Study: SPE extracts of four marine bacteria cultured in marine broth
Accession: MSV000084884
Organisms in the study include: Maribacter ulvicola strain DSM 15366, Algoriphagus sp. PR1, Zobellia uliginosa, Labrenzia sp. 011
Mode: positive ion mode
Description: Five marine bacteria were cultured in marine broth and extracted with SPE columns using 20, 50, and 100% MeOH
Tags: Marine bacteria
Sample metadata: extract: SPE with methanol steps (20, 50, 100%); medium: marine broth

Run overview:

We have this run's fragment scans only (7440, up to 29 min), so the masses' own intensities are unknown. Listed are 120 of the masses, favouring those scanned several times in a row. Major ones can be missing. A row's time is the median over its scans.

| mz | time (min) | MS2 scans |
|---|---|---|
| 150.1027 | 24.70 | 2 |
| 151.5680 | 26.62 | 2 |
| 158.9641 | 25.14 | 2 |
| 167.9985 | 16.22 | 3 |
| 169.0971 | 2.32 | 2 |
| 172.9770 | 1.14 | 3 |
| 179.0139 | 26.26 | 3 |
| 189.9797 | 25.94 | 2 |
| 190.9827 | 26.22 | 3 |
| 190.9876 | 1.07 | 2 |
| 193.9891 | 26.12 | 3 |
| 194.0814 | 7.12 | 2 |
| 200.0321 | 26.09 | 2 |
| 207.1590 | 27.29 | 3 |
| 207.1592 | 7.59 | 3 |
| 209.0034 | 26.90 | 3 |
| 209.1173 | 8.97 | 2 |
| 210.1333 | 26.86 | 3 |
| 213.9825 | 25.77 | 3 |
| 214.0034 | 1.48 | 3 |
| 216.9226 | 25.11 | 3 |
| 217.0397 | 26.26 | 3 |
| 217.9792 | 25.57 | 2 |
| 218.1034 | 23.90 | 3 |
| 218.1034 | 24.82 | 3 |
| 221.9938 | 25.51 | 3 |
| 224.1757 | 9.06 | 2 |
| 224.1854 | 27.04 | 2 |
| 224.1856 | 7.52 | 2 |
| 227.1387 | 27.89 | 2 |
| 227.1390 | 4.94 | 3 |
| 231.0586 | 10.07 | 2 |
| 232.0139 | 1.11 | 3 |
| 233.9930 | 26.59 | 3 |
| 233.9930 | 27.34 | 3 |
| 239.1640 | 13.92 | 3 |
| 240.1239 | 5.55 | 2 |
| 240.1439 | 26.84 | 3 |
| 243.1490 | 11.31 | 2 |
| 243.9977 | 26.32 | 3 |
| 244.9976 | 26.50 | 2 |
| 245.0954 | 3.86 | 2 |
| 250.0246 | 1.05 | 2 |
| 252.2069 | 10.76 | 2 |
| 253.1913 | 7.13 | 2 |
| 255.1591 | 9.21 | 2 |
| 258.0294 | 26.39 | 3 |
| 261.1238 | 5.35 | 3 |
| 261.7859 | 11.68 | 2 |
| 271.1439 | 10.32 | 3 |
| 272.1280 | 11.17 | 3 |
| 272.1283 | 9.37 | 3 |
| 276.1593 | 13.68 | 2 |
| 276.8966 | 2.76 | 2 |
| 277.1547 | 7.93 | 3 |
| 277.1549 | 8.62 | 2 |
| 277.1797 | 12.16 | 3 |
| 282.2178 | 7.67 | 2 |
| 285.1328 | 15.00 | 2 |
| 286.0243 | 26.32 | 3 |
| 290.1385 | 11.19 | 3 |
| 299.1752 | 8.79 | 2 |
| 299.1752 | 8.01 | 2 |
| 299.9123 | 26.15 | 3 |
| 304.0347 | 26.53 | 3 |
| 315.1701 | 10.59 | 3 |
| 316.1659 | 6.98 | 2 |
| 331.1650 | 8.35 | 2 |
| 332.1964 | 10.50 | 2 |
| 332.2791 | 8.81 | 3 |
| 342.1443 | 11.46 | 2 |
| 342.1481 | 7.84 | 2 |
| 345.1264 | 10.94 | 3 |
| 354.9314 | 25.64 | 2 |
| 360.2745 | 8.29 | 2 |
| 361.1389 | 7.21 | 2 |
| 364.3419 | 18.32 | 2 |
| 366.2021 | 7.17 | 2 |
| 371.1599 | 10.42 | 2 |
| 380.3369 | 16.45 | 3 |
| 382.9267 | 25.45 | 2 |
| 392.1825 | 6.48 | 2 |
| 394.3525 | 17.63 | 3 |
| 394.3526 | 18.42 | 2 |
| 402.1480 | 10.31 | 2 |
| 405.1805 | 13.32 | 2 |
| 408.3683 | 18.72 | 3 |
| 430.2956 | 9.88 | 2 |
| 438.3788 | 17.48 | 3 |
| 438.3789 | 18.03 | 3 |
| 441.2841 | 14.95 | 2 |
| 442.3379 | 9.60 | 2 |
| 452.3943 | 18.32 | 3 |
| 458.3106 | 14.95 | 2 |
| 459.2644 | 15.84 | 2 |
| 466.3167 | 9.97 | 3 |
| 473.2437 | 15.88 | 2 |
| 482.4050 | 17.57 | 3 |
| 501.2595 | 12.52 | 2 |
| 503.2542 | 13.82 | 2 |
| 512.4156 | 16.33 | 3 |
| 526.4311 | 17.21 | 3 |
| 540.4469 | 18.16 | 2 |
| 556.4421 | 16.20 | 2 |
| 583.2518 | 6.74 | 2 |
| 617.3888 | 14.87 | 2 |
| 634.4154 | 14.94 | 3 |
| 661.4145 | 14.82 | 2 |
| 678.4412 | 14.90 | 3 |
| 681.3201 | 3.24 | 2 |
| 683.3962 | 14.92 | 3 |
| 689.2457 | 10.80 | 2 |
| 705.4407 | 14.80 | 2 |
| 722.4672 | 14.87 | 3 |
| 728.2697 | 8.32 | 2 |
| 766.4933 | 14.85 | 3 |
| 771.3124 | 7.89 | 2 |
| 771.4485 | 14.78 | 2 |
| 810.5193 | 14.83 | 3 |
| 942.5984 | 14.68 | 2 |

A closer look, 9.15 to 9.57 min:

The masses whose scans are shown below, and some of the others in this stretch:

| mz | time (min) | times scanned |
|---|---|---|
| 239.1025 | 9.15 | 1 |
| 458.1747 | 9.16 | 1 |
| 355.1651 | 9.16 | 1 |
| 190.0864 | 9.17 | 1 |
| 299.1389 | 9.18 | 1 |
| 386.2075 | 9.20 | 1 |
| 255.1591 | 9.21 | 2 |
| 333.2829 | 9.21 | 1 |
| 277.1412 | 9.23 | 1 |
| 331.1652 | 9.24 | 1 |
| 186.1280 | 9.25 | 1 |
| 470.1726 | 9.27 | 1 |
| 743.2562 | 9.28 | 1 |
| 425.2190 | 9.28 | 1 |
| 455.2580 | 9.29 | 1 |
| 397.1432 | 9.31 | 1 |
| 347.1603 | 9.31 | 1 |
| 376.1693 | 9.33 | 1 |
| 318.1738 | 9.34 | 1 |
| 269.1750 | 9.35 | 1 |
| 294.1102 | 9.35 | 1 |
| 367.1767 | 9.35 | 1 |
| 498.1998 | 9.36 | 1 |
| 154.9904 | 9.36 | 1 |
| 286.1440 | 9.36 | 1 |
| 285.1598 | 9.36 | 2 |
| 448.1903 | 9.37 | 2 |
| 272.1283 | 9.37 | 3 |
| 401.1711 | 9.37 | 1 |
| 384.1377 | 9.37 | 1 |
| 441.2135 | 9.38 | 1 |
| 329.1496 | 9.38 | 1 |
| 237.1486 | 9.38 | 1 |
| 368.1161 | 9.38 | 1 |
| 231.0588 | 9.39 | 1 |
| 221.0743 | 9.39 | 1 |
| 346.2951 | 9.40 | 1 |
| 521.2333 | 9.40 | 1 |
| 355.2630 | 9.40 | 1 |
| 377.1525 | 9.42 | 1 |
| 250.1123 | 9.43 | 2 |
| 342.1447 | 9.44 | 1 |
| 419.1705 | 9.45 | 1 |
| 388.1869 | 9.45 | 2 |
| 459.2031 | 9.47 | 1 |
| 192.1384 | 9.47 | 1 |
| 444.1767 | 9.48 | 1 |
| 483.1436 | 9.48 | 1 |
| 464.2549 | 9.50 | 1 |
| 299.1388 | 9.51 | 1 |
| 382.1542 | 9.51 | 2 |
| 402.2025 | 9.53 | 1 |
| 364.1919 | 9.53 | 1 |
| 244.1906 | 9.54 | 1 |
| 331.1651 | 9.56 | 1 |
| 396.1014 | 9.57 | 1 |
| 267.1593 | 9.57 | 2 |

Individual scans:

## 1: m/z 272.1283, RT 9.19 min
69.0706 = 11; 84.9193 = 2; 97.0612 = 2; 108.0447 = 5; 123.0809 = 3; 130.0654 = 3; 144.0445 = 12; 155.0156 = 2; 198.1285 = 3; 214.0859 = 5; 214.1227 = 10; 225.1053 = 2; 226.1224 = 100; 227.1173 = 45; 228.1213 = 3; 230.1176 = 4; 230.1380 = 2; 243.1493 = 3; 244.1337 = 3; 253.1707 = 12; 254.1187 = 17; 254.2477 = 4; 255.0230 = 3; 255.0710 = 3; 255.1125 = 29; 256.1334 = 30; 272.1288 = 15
Ion C16H18NO3+, likely [M+H]+ of C16H17NO3; structure open.
Peak assignments: 69.0706: C5H9+; 108.0447: C6H6NO+; 144.0445: C9H6NO+; 214.0859: C13H12NO2+; 214.1227: C14H16NO+; 226.1224: C15H16NO+; 254.1187: C16H16NO2+; 272.1288: precursor

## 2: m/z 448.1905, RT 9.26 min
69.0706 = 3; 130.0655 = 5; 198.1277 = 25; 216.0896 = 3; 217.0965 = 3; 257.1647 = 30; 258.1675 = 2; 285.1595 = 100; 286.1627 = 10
Ion formula probably C22H30N3O5S+.
Peak assignments: 130.0655: C9H8N+; 198.1277: C14H16N+; 257.1647: C16H21N2O+; 285.1595: C17H21N2O2+

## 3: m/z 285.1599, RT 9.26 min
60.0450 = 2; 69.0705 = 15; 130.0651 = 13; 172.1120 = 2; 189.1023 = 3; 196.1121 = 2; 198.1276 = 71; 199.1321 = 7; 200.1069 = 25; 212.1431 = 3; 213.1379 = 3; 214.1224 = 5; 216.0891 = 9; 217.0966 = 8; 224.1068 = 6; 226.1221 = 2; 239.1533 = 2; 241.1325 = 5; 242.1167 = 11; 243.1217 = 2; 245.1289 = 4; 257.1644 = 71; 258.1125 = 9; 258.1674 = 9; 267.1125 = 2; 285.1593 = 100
Ion C17H21N2O2+, likely [M+H]+ of C17H20N2O2; structure open.
Peak assignments: 69.0705: C5H9+; 130.0651: C9H8N+; 198.1276: C14H16N+; 200.1069: C13H14NO+; 213.1379: C14H17N2+; 214.1224: C14H16NO+; 216.0891: C12H12N2O2+•; 217.0966: C12H13N2O2+; 224.1068: C15H14NO+; 241.1325: C15H17N2O+; 242.1167: C15H16NO2+; 245.1289: C14H17N2O2+; 257.1644: C16H21N2O+; 285.1593: precursor

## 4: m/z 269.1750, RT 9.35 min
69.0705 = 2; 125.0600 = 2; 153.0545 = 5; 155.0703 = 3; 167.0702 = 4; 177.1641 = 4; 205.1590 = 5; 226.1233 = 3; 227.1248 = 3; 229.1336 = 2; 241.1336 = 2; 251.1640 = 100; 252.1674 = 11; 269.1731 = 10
Ion C15H25O4+, likely [M+H]+ of C15H24O4; structure open.
Peak assignments: 153.0545: C8H9O3+; 205.1590: C14H21O+; 251.1640: C15H23O3+; 269.1731: precursor
Possible structures for C15H24O4 [M+H]+ (probability): 4-hydroxy-6-(7-hydroxy-7-methyloctyl)-3-methylpyran-2-one, Cc1c(O)cc(CCCCCCC(C)(C)O)oc1=O (8%); CCCCCCCC(O)Cc1cc(O)c(C)c(=O)o1 (in silico) (7%); COc1cc(CCCCCCCC(C)O)oc(=O)c1 (in silico) (3%); other (82%)

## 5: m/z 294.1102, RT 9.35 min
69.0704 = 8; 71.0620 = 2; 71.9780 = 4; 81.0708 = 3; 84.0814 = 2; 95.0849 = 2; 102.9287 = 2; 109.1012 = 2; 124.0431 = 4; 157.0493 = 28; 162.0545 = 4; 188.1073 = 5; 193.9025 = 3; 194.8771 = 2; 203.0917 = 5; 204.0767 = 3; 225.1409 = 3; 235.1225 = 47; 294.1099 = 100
Appears at about the same time as scan 1, and the two masses fit one molecule, C16H17NO3, as [M+H]+ there and [M+Na]+ here. So this ion is probably C16H17NNaO3+.

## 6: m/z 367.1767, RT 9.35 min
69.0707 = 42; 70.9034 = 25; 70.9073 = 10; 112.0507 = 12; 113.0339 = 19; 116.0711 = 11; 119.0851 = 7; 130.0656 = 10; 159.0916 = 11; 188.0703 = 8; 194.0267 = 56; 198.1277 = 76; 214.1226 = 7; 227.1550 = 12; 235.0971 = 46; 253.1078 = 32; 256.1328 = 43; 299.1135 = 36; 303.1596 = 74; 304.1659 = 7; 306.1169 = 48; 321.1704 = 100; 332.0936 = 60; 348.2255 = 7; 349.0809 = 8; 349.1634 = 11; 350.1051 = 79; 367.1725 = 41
Losses from the precursor: CH2O2 to 321.1704, CH2O2 + H2O to 303.1596, C5H8 to 299.1135. Low-mass fragments fit 159.0916 C10H11N2+, 130.0656 C9H8N+, 119.0851 C9H11+, 116.0711 C5H10NO2+, 113.0339 C4H5N2O2+, 69.0707 C5H9+.

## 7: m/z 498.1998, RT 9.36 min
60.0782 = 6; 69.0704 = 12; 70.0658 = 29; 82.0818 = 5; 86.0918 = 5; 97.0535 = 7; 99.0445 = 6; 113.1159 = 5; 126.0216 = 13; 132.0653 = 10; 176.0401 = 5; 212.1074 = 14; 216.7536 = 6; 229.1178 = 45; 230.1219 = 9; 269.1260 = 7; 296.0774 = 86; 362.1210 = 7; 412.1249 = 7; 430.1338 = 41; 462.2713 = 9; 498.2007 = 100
Low-mass fragments fit 132.0653 C5H10NO3+, 99.0445 C5H7O2+, 70.0658 C4H8N+, 69.0704 C5H9+.

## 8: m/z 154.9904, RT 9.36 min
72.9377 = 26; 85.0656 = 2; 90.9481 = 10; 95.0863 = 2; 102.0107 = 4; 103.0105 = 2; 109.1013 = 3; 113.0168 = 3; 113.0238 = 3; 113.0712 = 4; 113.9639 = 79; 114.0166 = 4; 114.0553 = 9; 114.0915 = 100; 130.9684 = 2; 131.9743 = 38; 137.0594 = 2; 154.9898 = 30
Likely iron adduct ion: FeC4H7N2O+.

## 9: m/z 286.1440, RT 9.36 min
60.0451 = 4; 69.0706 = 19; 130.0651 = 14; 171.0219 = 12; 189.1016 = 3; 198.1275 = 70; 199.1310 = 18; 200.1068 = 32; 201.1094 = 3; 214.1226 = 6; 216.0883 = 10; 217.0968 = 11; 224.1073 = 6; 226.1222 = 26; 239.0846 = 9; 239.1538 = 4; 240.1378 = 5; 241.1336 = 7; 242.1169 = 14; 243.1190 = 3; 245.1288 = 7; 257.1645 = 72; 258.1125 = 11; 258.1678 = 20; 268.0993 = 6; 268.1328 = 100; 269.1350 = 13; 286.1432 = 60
Ion C17H20NO3+, likely [M+H]+ of C17H19NO3; structure open.
Peak assignments: 69.0706: C5H9+; 130.0651: C9H8N+; 198.1275: C14H16N+; 200.1068: C13H14NO+; 214.1226: C14H16NO+; 224.1073: C15H14NO+; 226.1222: C15H16NO+; 240.1378: C16H18NO+; 242.1169: C15H16NO2+; 258.1125: C15H16NO3+; 268.1328: C17H18NO2+; 286.1432: precursor

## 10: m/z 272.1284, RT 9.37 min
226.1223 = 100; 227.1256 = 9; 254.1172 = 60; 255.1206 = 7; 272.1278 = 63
Ion C16H18NO3+, likely [M+H]+ of C16H17NO3; structure open.
Peak assignments: 226.1223: C15H16NO+; 254.1172: C16H16NO2+; 272.1278: precursor

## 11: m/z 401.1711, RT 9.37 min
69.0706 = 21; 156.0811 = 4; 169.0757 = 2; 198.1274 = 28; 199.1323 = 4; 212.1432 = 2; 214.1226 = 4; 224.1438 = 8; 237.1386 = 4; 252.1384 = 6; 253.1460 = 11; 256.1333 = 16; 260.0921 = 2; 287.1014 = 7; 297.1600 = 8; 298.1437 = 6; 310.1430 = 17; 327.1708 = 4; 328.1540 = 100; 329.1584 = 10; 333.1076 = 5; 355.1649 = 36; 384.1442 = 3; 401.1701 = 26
Ion formula probably C21H25N2O6+.
Peak assignments: 69.0706: C5H9+; 198.1274: C14H16N+; 214.1226: C14H16NO+; 224.1438: C16H18N+; 252.1384: C17H18NO+; 253.1460: C17H19NO+•; 256.1333: C16H18NO2+; 287.1014: C15H15N2O4+; 297.1600: C18H21N2O2+; 298.1437: C18H20NO3+; 310.1430: C19H20NO3+; 327.1708: C19H23N2O3+; 328.1540: C19H22NO4+; 333.1076: C16H17N2O6+; 355.1649: C20H23N2O4+; 401.1701: precursor

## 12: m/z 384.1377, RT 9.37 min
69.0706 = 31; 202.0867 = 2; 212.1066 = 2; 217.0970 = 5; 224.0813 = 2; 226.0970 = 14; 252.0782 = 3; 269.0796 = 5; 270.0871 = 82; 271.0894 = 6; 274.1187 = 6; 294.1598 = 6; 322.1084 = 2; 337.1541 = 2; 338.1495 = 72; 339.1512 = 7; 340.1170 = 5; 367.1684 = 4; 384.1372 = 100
Ranked ion formulas (unconfirmed): C20H22N3O3S+ 0.82. The first would be C20H21N3O3S as [M+H]+. If C20H22N3O3S+: fragment formulas: 338.1495 C19H20N3O3+, 294.1598 C18H20N3O+, 274.1187 C14H16N3O3+, 270.0871 C14H12N3O3+, 226.0970 C13H12N3O+, 217.0970 C12H13N2O2+, 69.0706 C5H9+.

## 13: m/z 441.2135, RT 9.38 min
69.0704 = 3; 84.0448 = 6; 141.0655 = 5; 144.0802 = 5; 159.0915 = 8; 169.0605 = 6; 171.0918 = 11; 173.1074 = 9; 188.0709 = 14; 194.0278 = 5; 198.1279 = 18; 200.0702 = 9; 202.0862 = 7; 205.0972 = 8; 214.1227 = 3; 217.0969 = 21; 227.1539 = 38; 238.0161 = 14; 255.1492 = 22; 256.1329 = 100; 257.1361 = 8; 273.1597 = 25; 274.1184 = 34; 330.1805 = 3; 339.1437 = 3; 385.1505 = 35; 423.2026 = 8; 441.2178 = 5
Ion C23H29N4O5+, likely [M+H]+ of C23H28N4O5; structure open.
Peak assignments: 84.0448: C4H6NO+; 141.0655: C6H9N2O2+; 144.0802: C10H10N+; 159.0915: C10H11N2+; 169.0605: C7H9N2O3+; 171.0918: C11H11N2+; 173.1074: C11H13N2+; 188.0709: C11H10NO2+; 198.1279: C14H16N+; 200.0702: C12H10NO2+; 202.0862: C12H12NO2+; 205.0972: C11H13N2O2+; 217.0969: C12H13N2O2+; 227.1539: C15H19N2+; 255.1492: C16H19N2O+; 256.1329: C16H18NO2+; 273.1597: C16H21N2O2+; 274.1184: C14H16N3O3+; 385.1505: C19H21N4O5+; 423.2026: C23H27N4O4+; 441.2178: precursor

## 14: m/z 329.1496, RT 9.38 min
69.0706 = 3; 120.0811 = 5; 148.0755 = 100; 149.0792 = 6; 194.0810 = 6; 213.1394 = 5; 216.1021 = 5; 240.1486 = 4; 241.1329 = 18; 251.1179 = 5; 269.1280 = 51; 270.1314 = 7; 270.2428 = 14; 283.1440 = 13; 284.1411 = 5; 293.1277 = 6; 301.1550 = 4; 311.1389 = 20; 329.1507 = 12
Ion C18H21N2O4+, likely [M+H]+ of C18H20N2O4; structure open.
Peak assignments: 120.0811: C8H10N+; 148.0755: C9H10NO+; 194.0810: C10H12NO3+; 213.1394: C14H17N2+; 216.1021: C13H14NO2+; 241.1329: C15H17N2O+; 251.1179: C16H15N2O+; 269.1280: C16H17N2O2+; 283.1440: C17H19N2O2+; 293.1277: C18H17N2O2+; 301.1550: C17H21N2O3+; 311.1389: C18H19N2O3+; 329.1507: precursor

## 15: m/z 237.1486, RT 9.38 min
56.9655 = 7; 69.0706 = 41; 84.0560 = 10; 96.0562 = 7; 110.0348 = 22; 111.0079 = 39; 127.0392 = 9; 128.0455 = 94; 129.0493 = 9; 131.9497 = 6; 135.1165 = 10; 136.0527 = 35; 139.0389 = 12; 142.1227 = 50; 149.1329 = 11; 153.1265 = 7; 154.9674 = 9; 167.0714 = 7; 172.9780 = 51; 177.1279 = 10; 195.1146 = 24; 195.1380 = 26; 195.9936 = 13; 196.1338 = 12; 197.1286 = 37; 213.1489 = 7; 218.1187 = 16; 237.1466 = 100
Losses from the precursor: C2H2O to 195.1380, C2H4O2 to 177.1279. Low-mass fragments fit 149.1329 C11H17+, 135.1165 C10H15+, 127.0392 C6H7O3+, 111.0079 C5H3O3+, 69.0706 C5H9+.

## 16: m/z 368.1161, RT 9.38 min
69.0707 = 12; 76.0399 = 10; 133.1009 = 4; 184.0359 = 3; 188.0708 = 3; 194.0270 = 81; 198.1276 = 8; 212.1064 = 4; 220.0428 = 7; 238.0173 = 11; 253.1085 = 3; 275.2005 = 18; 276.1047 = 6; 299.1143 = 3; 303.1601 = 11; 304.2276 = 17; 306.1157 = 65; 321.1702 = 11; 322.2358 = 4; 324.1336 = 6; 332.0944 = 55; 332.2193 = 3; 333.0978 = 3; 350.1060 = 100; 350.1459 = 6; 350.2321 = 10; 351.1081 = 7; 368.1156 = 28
Losses from the precursor: H2O to 350.1060, 2 H2O to 332.0944. Ranked ion formulas (unconfirmed): C17H22NO6S+ 0.83. The first would be C17H21NO6S as [M+H]+. If C17H22NO6S+: assigned ions: 350.1060 C17H20NO5S+, 332.0944 C17H18NO4S+, 306.1157 C16H20NO3S+, 276.1047 C15H18NO2S+, 238.0173 C10H8NO4S+, 220.0428 C11H10NO2S+, 198.1276 C14H16N+, 194.0270 C9H8NO2S+, 76.0399 C2H6NO2+, 69.0707 C5H9+.

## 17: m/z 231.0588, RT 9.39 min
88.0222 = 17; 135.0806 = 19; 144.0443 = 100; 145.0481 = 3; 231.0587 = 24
Ion C12H11N2OS+, likely [M+H]+ of C12H10N2OS; structure open. Likely class: Indoles and derivatives.
Peak assignments: 88.0222: C3H6NS+; 144.0443: C9H6NO+; 231.0587: precursor
Possible structures for C12H10N2OS [M+H]+ (probability): 3-(4,5-dihydro-1,3-thiazole-2-carbonyl)-1H-indole, O=C(C1=NCCS1)c1c[nH]c2ccccc12 (33%); other (67%)

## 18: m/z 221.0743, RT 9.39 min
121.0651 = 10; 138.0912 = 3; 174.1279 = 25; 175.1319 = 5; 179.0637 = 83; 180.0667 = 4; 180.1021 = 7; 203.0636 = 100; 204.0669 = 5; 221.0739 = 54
Ion C11H13N2OS+, likely [M+H]+ of C11H12N2OS; structure open.
Peak assignments: 121.0651: C8H9O+; 179.0637: C9H11N2S+; 203.0636: C11H11N2S+; 221.0739: precursor
Possible structures for C11H12N2OS [M+H]+ (probability): 1-(3-amino-4,6-dimethyl-2-thieno[2,3-b]pyridinyl)ethanone, CC(=O)c1sc2nc(C)cc(C)c2c1N (46%); CC(=O)Nc1sc2c(c1C#N)CCCC2 (33%); other (21%)

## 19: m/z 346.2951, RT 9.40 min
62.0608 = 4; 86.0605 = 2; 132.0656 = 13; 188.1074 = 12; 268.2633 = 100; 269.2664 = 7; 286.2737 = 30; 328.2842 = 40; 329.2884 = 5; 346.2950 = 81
Ion C19H40NO4+, likely [M+H]+ of C19H39NO4; structure open.
Peak assignments: 62.0608: C2H8NO+; 132.0656: C5H10NO3+; 268.2633: C17H34NO+; 286.2737: C17H36NO2+; 328.2842: C19H38NO3+; 346.2950: precursor

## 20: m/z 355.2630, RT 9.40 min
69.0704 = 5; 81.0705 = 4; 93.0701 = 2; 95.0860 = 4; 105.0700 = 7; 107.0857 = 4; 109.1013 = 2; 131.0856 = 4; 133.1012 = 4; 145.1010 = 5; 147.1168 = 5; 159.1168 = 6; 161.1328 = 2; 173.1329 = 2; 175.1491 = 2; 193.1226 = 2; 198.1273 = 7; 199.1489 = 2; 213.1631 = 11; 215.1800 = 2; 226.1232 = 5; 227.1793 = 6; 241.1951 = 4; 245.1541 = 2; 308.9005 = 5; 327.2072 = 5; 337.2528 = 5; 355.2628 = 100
Ion C24H35O2+, likely [M+H-2H2O]+ of C24H38O4; structure open.
Peak assignments: 69.0704: C5H9+; 81.0705: C6H9+; 93.0701: C7H9+; 95.0860: C7H11+; 105.0700: C8H9+; 107.0857: C8H11+; 109.1013: C8H13+; 131.0856: C10H11+; 133.1012: C10H13+; 145.1010: C11H13+; 147.1168: C11H15+; 159.1168: C12H15+; 161.1328: C12H17+; 173.1329: C13H17+; 193.1226: C12H17O2+; 199.1489: C15H19+; 213.1631: C16H21+; 215.1800: C16H23+; 227.1793: C17H23+; 241.1951: C18H25+; 245.1541: C16H21O2+; 337.2528: C24H33O+; 355.2628: precursor

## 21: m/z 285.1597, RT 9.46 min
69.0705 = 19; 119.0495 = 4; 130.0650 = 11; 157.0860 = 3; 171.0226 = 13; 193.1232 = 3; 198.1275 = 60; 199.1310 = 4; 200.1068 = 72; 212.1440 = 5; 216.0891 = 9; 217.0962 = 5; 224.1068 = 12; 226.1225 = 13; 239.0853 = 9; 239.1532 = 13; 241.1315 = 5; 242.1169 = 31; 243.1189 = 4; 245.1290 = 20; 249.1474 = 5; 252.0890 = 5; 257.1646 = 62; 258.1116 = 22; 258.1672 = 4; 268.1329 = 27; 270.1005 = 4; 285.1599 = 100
Ion formula C17H21N2O2+; adduct and structure open.
Peak assignments: 69.0705: C5H9+; 119.0495: C8H7O+; 130.0650: C9H8N+; 193.1232: C12H17O2+; 198.1275: C14H16N+; 200.1068: C13H14NO+; 212.1440: C15H18N+; 216.0891: C12H12N2O2+•; 217.0962: C12H13N2O2+; 224.1068: C15H14NO+; 226.1225: C15H16NO+; 239.1532: C16H19N2+; 242.1169: C15H16NO2+; 245.1290: C14H17N2O2+; 257.1646: C16H21N2O+; 268.1329: C17H18NO2+; 285.1599: precursor

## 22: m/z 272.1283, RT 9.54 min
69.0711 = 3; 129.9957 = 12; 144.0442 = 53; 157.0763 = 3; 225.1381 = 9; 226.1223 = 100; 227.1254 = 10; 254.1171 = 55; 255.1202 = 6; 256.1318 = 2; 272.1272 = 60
Ion C16H18NO3+, likely [M+H]+ of C16H17NO3; structure open.
Peak assignments: 144.0442: C9H6NO+; 226.1223: C15H16NO+; 254.1171: C16H16NO2+; 272.1272: precursor

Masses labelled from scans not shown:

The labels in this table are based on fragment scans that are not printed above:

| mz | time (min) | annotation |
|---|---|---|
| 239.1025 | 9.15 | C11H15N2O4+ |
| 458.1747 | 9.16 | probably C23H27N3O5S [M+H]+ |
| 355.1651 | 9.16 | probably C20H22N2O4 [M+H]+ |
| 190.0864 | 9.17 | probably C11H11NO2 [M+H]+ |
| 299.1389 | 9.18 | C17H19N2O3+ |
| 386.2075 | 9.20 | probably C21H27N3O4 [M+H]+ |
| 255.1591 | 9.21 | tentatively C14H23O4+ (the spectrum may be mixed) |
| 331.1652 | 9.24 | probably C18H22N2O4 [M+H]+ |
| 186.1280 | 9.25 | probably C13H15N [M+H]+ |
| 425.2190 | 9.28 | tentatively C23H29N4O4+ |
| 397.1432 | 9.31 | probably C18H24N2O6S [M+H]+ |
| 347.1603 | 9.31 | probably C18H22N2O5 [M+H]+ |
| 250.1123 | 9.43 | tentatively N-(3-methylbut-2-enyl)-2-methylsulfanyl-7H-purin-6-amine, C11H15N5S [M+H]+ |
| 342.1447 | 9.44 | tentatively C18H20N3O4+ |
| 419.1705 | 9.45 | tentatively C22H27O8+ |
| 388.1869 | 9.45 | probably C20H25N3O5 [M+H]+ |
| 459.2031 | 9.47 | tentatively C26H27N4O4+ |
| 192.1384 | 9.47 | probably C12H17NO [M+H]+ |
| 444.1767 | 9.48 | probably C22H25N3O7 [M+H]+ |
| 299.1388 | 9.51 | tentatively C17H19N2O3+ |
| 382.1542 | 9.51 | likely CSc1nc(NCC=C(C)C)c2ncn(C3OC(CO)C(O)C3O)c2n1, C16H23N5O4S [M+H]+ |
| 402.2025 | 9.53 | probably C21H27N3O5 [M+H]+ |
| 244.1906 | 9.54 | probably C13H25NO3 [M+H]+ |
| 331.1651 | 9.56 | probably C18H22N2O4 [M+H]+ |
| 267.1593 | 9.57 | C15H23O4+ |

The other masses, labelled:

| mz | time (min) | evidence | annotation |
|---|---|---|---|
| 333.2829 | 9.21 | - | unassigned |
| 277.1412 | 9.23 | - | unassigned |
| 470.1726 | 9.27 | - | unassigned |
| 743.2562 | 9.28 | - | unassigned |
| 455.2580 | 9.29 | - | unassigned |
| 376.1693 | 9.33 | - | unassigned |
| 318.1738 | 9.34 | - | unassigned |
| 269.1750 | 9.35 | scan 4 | probably C15H24O4 [M+H]+ |
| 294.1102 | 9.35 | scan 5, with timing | probably [M+Na]+ of the molecule that gives 272.1283 (C16H17NO3) |
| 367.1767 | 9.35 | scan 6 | unassigned |
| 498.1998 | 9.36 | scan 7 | unassigned |
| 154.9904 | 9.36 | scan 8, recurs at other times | probably an iron adduct ion (perhaps background, or a peak's tail) |
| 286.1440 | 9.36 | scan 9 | probably C17H19NO3 [M+H]+ |
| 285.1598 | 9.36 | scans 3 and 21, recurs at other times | probably C17H20N2O2 [M+H]+ (perhaps background, or a peak's tail) |
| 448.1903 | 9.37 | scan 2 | tentatively C22H30N3O5S+ |
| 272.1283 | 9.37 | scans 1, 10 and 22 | probably C16H17NO3 [M+H]+ |
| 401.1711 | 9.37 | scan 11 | tentatively C21H25N2O6+ |
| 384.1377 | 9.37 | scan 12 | unassigned |
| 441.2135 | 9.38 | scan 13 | probably C23H28N4O5 [M+H]+ |
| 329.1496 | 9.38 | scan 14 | probably C18H20N2O4 [M+H]+ |
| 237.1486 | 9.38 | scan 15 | unassigned |
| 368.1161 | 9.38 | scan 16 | unassigned |
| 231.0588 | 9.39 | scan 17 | probably C12H10N2OS [M+H]+ |
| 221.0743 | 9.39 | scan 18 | probably C11H12N2OS [M+H]+ |
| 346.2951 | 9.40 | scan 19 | probably C19H39NO4 [M+H]+ |
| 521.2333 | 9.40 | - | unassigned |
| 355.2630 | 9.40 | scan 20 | probably C24H38O4 [M+H-2H2O]+ |
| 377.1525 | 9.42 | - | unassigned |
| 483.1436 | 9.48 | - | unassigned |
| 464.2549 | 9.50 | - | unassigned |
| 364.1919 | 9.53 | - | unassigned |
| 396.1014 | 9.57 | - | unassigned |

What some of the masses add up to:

- At 9.37 min, 2 masses probably come from one molecule, C16H17NO3: 272.1283 [M+H]+ and 294.1102 [M+Na]+.